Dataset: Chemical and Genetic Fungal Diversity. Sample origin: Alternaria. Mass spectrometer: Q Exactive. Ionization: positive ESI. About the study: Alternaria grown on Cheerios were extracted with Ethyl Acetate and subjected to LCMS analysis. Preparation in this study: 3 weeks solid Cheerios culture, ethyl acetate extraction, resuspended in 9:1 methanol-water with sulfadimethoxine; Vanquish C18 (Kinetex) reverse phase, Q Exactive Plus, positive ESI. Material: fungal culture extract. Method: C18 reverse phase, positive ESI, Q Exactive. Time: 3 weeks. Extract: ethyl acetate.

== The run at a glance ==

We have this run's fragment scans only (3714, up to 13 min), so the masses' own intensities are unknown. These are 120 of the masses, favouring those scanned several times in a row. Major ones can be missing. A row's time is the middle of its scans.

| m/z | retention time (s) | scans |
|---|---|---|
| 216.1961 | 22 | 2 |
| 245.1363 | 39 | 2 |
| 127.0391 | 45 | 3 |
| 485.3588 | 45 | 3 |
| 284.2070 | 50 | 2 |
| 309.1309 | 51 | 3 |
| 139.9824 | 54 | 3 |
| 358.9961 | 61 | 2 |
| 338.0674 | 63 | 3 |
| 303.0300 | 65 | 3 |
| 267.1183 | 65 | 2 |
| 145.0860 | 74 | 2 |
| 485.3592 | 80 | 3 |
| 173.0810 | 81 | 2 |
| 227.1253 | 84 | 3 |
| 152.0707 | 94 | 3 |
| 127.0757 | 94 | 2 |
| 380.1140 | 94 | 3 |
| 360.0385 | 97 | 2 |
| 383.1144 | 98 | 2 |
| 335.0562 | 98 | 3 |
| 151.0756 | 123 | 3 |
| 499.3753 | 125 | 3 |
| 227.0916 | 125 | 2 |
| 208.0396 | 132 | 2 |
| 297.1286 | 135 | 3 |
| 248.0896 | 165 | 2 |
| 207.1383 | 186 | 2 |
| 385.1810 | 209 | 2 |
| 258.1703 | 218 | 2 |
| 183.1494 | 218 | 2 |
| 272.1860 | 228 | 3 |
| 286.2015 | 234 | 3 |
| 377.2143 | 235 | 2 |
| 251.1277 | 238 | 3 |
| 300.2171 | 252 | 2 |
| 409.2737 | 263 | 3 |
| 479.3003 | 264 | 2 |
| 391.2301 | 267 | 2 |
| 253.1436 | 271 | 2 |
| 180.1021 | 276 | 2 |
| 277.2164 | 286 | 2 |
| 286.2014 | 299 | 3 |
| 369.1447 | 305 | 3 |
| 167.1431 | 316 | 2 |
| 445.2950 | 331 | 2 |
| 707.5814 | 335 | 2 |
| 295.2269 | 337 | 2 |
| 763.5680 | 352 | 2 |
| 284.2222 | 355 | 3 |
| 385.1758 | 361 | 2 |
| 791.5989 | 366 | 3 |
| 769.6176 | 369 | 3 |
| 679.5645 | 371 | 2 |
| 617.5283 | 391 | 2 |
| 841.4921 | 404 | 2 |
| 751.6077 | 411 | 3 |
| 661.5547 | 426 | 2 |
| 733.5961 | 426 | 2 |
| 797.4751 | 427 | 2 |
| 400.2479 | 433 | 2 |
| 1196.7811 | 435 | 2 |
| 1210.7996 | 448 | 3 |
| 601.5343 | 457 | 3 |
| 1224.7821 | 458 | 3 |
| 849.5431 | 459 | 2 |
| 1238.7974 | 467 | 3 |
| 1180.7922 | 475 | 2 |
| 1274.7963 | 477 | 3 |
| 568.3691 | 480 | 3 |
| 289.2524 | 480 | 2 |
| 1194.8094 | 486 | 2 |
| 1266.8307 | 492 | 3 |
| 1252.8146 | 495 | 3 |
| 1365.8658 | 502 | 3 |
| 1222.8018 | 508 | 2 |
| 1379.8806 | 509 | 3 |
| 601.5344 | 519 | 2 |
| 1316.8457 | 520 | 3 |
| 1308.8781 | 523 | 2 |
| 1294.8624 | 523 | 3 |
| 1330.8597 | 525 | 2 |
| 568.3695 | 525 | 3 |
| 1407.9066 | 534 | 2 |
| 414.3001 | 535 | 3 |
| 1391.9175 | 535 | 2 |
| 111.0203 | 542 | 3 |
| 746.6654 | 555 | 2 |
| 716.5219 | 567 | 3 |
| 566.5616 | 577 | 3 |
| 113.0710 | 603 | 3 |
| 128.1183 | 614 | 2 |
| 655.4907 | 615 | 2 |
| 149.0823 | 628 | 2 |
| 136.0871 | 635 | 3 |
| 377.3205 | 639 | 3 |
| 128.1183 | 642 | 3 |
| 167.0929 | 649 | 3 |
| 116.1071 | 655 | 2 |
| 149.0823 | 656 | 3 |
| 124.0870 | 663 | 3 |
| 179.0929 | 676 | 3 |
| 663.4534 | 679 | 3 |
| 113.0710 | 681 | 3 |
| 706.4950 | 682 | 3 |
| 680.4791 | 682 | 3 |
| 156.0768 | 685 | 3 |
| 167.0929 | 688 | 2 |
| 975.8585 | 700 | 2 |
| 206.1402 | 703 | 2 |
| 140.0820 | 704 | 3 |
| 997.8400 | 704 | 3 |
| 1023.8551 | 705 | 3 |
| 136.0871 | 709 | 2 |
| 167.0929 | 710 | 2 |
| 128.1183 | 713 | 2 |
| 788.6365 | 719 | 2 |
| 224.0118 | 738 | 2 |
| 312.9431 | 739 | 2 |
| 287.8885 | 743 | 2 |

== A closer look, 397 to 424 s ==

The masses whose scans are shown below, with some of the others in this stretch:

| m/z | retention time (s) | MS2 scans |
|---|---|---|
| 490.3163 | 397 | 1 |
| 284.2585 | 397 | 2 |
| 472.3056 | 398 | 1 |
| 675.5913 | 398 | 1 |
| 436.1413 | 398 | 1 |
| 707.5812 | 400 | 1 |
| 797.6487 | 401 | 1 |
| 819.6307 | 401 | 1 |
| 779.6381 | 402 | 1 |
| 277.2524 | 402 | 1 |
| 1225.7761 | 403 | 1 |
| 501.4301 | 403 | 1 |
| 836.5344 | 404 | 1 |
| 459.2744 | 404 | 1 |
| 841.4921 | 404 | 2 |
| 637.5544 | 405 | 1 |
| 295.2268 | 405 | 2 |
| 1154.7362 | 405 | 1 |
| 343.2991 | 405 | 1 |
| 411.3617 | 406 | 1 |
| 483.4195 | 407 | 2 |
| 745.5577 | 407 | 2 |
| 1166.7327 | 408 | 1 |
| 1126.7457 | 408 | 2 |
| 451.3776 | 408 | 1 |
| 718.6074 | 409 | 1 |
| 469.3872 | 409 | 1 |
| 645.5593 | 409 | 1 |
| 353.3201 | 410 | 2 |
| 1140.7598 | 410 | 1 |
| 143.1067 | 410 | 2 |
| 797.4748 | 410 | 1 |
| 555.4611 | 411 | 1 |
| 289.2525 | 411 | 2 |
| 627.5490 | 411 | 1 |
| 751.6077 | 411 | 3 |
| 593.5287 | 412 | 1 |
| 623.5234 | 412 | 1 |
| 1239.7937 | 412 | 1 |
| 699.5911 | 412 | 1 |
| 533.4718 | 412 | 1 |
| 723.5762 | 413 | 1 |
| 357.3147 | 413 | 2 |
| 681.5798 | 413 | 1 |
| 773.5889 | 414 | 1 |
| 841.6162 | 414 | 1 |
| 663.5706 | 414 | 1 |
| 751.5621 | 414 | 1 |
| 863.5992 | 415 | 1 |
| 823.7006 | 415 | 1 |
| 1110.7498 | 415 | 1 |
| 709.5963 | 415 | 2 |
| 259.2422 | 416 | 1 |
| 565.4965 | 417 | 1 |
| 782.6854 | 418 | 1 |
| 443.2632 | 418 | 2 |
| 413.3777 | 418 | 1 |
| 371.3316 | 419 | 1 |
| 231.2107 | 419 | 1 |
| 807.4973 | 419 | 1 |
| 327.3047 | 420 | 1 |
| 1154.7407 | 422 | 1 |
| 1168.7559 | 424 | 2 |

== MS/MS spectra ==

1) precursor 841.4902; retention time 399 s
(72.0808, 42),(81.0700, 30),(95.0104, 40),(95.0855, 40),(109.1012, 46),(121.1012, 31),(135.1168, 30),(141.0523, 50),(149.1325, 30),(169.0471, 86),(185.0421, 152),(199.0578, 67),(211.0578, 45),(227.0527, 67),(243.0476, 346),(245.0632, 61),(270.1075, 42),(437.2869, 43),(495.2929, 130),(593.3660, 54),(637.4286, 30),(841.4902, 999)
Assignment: Likely Roselipin 2B, CCC(C)CC(C)CC(C)C(OC1OC(COC(C)=O)C(O)C(O)C1O)C(C)C=C(C)C(O)C(C)C=C(C)C(O)C(C)C=C(C)C(=O)OCC(O)C(O)C(O)CO or a close isomer (C42H74O15, [M+Na]+).

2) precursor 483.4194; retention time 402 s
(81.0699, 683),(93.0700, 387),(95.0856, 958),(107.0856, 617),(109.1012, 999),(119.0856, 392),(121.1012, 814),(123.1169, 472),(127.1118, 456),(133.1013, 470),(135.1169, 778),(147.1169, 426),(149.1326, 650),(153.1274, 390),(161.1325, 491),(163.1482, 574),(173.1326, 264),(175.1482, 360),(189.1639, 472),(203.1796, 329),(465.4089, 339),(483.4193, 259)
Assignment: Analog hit: Protopanaxadiol | CC(C)=CCCC(C)(O)C1CCC2(C)C1C(O)CC1C3(C)CCC(O)C(C)(C)C3CCC12C | [M+H-2H2O]+ | delta +58.0419 | +C3H6O. That gives C33H55O2+. The formula is firmer than the structure.

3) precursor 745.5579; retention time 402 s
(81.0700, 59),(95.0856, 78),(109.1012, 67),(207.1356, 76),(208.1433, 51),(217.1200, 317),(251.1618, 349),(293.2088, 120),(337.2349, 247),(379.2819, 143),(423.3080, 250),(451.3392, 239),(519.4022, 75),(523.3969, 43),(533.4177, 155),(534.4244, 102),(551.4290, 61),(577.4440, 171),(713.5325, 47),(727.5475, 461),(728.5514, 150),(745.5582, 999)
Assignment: Formula candidates: C43H78NaO8+ 0.15. Precursor loses H2O to 727.5475, CH4O to 713.5325. Small ions: 109.1012 C8H13+, 95.0856 C7H11+, 81.0700 C6H9+.

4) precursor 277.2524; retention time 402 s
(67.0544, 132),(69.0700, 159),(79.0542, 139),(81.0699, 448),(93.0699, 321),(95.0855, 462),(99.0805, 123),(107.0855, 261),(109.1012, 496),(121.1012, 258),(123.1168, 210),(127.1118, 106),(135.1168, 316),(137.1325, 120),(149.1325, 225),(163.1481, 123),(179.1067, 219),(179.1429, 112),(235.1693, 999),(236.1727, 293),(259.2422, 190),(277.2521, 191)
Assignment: The ion is C19H33O+.

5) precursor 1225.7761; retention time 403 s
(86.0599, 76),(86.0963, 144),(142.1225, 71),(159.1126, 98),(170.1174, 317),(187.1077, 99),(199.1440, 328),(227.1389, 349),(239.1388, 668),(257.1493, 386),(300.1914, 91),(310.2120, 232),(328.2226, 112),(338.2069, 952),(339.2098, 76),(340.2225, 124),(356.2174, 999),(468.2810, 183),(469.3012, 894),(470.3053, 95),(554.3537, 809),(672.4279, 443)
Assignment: [M+H]+ of C58H104N12O16; a weak lead is Roseabol A, CCC(C)(NC(=O)CC(C)C)C(=O)NC(CO)C(=O)NC(C(=O)NC(C(=O)NC(C)(C)C(=O)N1CC(O)CC1C(=O)NC(CC(C)C)C(=O)NC(CC(C)C)C(=O)NC(CCC(N)=O)C(=O)NC(CO)C(=O)NC(CO)CC(C)C)C(C)C)C(C)C or something close to it. Class: Polypeptides.
Chance of each structure for C58H104N12O16 [M+H]+: Roseabol A, CCC(C)(NC(=O)CC(C)C)C(=O)NC(CO)C(=O)NC(C(=O)NC(C(=O)NC(C)(C)C(=O)N1CC(O)CC1C(=O)NC(CC(C)C)C(=O)NC(CC(C)C)C(=O)NC(CCC(N)=O)C(=O)NC(CO)C(=O)NC(CO)CC(C)C)C(C)C)C(C)C (0.13); other (0.87)

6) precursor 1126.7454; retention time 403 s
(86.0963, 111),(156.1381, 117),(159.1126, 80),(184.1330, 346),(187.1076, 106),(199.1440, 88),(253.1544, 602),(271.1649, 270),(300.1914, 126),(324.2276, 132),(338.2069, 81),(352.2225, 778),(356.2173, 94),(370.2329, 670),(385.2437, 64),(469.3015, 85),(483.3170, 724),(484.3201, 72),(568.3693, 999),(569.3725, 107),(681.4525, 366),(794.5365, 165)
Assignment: Small ions: 159.1126 C7H15N2O2+, 156.1381 C9H18NO+, 86.0963 C5H12N+.

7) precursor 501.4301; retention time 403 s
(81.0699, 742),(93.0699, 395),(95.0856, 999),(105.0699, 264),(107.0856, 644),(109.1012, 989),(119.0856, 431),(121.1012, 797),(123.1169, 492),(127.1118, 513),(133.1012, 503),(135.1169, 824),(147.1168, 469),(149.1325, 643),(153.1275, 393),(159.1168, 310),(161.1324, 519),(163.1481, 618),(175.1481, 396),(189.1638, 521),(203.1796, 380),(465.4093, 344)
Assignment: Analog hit: Uvaol | CC1CCC2(CO)CCC3(C)C(=CCC4C5(C)CCC(O)C(C)(C)C5CCC43C)C2C1C | [M+H]+ | delta +58.0419 | +C3H6O. Formula C33H56O3, [M+H]+. The formula is firmer than the structure.

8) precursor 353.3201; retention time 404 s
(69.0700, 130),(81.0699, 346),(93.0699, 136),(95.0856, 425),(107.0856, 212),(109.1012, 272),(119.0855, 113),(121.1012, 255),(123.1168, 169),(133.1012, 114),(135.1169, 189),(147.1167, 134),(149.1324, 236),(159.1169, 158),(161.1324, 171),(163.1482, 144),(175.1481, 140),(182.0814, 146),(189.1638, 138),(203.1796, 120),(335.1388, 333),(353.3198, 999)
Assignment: Fragment formulas: 95.0856 C7H11+, 81.0699 C6H9+. Ion formula probably C26H41+.

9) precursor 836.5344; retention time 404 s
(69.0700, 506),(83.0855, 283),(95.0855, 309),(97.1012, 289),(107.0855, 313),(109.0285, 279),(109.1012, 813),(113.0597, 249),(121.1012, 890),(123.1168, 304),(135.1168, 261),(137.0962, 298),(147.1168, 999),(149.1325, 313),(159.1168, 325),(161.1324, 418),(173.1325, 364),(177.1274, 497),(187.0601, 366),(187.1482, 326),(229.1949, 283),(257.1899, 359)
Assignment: Appears at about the same time as scan 1, and together they fit one molecule, C42H74O15, as [M+Na]+ there and [M+NH4]+ here. The ion is then C42H78NO15+.
Chance of each structure for C42H74O15 [M+NH4]+: Roselipin 2B, CCC(C)CC(C)CC(C)C(OC1OC(COC(C)=O)C(O)C(O)C1O)C(C)C=C(C)C(O)C(C)C=C(C)C(O)C(C)C=C(C)C(=O)OCC(O)C(O)C(O)CO (0.44); CCC(C)CC(C)CC(C)C(OC1OC(COC(C)=O)C(O)C(O)C1O)C(C)C=C(C)CC(C)(O)C=C(C)C(O)C(C)C=C(C)C(=O)OCC(O)C(O)C(O)CO (0.09); other (0.47)

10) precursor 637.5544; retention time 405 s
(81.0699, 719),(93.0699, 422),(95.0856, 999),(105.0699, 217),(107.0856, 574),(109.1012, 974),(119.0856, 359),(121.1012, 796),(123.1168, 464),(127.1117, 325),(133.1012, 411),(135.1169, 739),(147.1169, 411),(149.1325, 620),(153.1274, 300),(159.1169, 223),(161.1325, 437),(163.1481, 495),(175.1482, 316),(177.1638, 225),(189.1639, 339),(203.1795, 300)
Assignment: Assigned product ions: 163.1481 C12H19+, 149.1325 C11H17+, 109.1012 C8H13+, 107.0856 C8H11+, 95.0856 C7H11+, 81.0699 C6H9+. C43H73O3+ fits the precursor's mass; [M+H]+ of C43H72O3. Structure not assigned.

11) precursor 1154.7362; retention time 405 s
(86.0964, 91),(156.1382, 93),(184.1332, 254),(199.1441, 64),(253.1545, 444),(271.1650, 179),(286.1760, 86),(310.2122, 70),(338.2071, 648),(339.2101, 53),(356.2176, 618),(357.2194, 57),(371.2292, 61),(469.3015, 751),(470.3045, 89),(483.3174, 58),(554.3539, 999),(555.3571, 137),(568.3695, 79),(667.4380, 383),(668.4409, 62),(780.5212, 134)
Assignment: Small ions: 156.1382 C9H18NO+, 86.0964 C5H12N+.

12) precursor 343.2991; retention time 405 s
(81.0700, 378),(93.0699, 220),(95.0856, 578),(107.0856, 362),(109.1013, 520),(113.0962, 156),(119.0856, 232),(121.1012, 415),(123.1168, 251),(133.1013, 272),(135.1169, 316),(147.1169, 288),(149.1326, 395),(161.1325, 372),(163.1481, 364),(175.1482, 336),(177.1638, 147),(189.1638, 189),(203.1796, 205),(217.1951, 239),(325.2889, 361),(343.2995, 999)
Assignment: Fragments: 109.1013 C8H13+, 95.0856 C7H11+. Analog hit: 24(S)-hydroxycholesterol | CC(C)C(O)CCC(C)C1CCC2C3CC=C4CC(O)CCC4(C)C3CCC12C | [M+H-H2O]+ | delta -42.0470 | -C3H6. That gives C24H39O+.

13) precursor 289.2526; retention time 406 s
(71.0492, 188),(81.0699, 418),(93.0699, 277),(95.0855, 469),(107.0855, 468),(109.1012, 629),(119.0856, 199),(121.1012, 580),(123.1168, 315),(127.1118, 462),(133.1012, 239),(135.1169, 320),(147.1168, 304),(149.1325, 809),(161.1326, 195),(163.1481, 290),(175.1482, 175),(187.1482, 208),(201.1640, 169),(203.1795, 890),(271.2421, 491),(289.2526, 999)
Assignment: The ion is C20H33O+.

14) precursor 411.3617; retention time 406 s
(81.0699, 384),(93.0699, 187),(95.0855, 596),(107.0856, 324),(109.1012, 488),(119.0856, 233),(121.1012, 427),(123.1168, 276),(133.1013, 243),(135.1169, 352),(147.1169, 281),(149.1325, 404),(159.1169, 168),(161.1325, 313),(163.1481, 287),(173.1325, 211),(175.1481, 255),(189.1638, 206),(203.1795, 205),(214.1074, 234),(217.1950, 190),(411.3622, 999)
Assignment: Level 3: related to the [M+H-H2O]+ ion of 24(S)-hydroxycholesterol, CC(C)C(O)CCC(C)C1CCC2C3CC=C4CC(O)CCC4(C)C3CCC12C, with +C2H2 (+26.0157 Da). That gives C29H47O+. Likely change: C2H2 more (two carbons and a double bond).

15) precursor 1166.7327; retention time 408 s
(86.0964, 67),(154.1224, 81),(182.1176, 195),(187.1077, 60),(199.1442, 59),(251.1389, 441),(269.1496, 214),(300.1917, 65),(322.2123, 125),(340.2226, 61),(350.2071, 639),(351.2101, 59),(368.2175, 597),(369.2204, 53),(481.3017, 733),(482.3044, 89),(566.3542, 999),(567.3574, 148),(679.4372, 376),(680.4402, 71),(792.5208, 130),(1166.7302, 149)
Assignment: Small ions: 154.1224 C9H16NO+, 86.0964 C5H12N+.

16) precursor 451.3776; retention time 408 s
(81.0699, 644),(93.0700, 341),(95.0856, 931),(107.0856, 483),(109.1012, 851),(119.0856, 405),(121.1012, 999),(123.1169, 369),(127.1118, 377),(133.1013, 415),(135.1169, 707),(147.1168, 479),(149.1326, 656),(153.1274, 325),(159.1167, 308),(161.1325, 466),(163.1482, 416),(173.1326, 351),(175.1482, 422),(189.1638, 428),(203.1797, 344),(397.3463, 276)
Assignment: Assigned product ions: 161.1325 C12H17+, 149.1326 C11H17+, 109.1012 C8H13+, 107.0856 C8H11+, 95.0856 C7H11+, 81.0699 C6H9+. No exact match. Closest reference: Panaxatriol, CC1(C)CCCC(C)(C2CCC3(C)C2C(O)CC2C4(C)CCC(O)C(C)(C)C4C(O)CC23C)O1 ([M+H]+ 477.3938), shifted by -26.0157 (-C2H2). Formula C28H50O4, [M+H]+. Suggests C2H2 fewer. Treat the relationship as a lead only.

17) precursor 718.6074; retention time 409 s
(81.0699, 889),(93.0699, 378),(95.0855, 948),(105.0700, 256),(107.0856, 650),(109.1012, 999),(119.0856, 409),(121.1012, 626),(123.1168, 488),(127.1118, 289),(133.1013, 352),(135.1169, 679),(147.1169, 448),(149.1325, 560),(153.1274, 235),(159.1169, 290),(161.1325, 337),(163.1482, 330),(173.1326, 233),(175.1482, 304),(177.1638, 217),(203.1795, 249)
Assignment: Formula candidates: C43H80N3O5+ 0.12. Small ions: 149.1325 C11H17+, 109.1012 C8H13+, 107.0856 C8H11+, 95.0855 C7H11+, 81.0699 C6H9+.

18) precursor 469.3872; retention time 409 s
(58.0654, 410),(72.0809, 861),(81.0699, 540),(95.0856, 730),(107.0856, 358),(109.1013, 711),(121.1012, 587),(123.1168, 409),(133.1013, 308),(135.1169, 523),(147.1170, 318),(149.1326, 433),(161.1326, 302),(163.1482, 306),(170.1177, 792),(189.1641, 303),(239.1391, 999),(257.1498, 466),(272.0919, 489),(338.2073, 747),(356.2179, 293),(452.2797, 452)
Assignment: Small ions: 170.1177 C9H16NO2+, 109.1013 C8H13+, 95.0856 C7H11+, 81.0699 C6H9+, 72.0809 C4H10N+.

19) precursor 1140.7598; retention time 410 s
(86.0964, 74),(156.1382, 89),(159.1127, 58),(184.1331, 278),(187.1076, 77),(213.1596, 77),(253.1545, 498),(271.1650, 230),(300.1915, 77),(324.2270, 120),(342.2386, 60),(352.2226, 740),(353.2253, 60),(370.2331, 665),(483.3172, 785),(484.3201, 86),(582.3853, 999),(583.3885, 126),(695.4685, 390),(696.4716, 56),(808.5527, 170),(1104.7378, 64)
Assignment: Small ions: 159.1127 C7H15N2O2+, 156.1382 C9H18NO+, 86.0964 C5H12N+.

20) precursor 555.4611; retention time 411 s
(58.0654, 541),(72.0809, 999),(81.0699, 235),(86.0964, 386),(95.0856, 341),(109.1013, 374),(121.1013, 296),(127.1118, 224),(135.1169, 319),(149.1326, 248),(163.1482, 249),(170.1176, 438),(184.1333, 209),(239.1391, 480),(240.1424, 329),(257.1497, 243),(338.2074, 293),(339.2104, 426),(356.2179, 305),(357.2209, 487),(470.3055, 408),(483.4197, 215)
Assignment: Small ions: 170.1176 C9H16NO2+, 109.1013 C8H13+, 86.0964 C5H12N+, 72.0809 C4H10N+, 58.0654 C3H8N+. Possible markers: 86.0964 (leucine or isoleucine immonium).

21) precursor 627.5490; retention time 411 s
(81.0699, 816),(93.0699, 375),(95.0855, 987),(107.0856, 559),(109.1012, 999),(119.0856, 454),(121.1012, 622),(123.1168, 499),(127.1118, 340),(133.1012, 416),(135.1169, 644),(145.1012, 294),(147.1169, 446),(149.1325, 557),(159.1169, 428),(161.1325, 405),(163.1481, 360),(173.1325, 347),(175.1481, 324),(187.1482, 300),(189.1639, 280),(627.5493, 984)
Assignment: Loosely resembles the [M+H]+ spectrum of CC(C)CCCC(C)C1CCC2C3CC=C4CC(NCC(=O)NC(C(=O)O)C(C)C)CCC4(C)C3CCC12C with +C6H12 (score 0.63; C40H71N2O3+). Formula candidates: C45H71O+ 0.38. Small ions: 149.1325 C11H17+, 109.1012 C8H13+, 107.0856 C8H11+, 95.0855 C7H11+, 81.0699 C6H9+.

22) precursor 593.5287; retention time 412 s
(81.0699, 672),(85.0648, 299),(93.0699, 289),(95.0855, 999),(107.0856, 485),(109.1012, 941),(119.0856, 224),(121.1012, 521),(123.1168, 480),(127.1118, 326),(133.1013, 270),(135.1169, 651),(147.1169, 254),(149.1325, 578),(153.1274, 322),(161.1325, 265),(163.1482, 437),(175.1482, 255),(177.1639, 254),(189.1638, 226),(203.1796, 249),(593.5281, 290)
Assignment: Ion formula probably C41H69O2+.

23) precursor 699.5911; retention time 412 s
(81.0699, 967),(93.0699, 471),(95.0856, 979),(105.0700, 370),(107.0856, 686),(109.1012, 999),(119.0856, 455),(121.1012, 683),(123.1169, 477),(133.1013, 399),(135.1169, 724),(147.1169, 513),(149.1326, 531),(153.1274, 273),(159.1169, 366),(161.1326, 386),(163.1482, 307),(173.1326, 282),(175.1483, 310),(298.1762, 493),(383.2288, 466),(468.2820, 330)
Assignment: Ion formula probably C45H79O5+.

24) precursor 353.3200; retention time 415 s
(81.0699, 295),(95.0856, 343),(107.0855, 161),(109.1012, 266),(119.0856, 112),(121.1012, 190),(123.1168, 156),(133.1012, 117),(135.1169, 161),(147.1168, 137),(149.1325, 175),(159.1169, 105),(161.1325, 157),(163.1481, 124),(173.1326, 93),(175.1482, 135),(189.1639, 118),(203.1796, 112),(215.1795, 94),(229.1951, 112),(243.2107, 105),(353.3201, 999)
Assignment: Ion formula probably C26H41+.

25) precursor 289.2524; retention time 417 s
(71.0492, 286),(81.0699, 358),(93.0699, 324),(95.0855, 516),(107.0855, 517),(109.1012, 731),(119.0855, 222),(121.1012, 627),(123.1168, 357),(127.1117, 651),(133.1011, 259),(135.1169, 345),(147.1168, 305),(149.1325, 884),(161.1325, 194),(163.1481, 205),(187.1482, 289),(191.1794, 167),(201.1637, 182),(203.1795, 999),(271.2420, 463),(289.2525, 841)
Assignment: Peaks explained: 203.1795 C15H23+, 149.1325 C11H17+. The ion is C20H33O+.

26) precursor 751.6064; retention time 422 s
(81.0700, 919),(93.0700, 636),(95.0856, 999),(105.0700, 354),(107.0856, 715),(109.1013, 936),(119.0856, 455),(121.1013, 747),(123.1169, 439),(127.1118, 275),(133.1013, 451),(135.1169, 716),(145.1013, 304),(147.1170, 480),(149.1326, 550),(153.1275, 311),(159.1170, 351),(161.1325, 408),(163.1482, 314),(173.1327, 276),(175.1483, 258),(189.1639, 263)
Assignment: Formula candidates: C45H83O8+ 0.38. Small ions: 109.1013 C8H13+, 107.0856 C8H11+, 95.0856 C7H11+, 93.0700 C7H9+, 81.0700 C6H9+.

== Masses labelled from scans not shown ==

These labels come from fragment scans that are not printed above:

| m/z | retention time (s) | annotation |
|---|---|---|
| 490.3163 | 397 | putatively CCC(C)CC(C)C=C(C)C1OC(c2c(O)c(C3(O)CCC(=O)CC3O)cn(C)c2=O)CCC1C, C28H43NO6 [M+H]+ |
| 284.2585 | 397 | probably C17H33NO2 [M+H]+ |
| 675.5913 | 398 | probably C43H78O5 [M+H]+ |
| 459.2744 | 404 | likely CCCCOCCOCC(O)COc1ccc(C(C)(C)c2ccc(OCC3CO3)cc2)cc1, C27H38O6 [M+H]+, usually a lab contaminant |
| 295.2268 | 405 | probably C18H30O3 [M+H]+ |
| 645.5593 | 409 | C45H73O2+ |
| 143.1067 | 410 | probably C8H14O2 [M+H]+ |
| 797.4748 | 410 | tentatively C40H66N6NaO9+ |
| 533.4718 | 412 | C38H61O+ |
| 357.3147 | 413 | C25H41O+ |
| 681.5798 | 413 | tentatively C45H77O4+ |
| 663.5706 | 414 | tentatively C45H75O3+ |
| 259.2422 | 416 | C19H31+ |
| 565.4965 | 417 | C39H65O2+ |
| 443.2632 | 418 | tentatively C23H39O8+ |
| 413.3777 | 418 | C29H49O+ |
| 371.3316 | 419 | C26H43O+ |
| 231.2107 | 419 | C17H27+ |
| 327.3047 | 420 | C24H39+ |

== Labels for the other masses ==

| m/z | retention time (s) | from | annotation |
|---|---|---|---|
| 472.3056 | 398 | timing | probably [M+H-H2O]+ of the molecule that gives 490.3163 (C28H43NO6) |
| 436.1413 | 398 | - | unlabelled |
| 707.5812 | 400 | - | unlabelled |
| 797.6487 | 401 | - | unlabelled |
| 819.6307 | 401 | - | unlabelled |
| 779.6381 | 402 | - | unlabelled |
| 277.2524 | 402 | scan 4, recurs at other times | C19H33O+ (perhaps background, or a peak's tail) |
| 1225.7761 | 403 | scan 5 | tentatively Roseabol A or an isomer, C58H104N12O16 [M+H]+ |
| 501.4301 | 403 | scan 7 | probably C33H56O3 [M+H]+ |
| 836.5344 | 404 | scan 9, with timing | probably [M+NH4]+ of the molecule that gives 841.4921 (likely Roselipin 2B or an isomer) |
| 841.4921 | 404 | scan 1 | likely Roselipin 2B or an isomer, C42H74O15 [M+Na]+ |
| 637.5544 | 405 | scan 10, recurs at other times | probably C43H72O3 [M+H]+ (perhaps background, or a peak's tail) |
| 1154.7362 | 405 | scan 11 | unlabelled |
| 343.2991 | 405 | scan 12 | C24H39O+ |
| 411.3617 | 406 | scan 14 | C29H47O+ |
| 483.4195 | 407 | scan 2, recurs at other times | C33H55O2+ (perhaps background, or a peak's tail) |
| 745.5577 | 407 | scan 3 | unlabelled |
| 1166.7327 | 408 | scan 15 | unlabelled |
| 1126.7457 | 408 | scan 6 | unlabelled |
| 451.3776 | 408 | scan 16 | probably C28H50O4 [M+H]+ |
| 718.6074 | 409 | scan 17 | unlabelled |
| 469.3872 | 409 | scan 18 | unlabelled |
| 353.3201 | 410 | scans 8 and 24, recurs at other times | tentatively C26H41+ (perhaps background, or a peak's tail) |
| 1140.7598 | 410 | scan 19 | unlabelled |
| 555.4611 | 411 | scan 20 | unlabelled |
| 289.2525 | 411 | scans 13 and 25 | C20H33O+ |
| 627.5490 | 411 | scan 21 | unlabelled |
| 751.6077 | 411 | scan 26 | unlabelled |
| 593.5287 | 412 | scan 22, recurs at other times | tentatively C41H69O2+ (perhaps background, or a peak's tail) |
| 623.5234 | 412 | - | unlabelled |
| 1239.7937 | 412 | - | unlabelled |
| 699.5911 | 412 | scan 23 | tentatively C45H79O5+ |
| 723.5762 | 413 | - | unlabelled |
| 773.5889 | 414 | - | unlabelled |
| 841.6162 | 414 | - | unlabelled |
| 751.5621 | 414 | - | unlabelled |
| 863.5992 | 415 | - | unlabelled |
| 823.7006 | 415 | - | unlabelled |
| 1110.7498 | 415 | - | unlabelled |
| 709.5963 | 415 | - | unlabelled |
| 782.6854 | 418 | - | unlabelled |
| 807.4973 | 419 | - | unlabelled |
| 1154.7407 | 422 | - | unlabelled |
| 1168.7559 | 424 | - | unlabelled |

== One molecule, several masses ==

- At 397 s, 2 masses probably come from one molecule, putatively CCC(C)CC(C)C=C(C)C1OC(c2c(O)c(C3(O)CCC(=O)CC3O)cn(C)c2=O)CCC1C (C28H43NO6): 490.3163 [M+H]+ and 472.3056 [M+H-H2O]+.
- At 404 s, 2 masses probably come from one molecule, likely Roselipin 2B or an isomer (C42H74O15): 841.4921 [M+Na]+ and 836.5344 [M+NH4]+.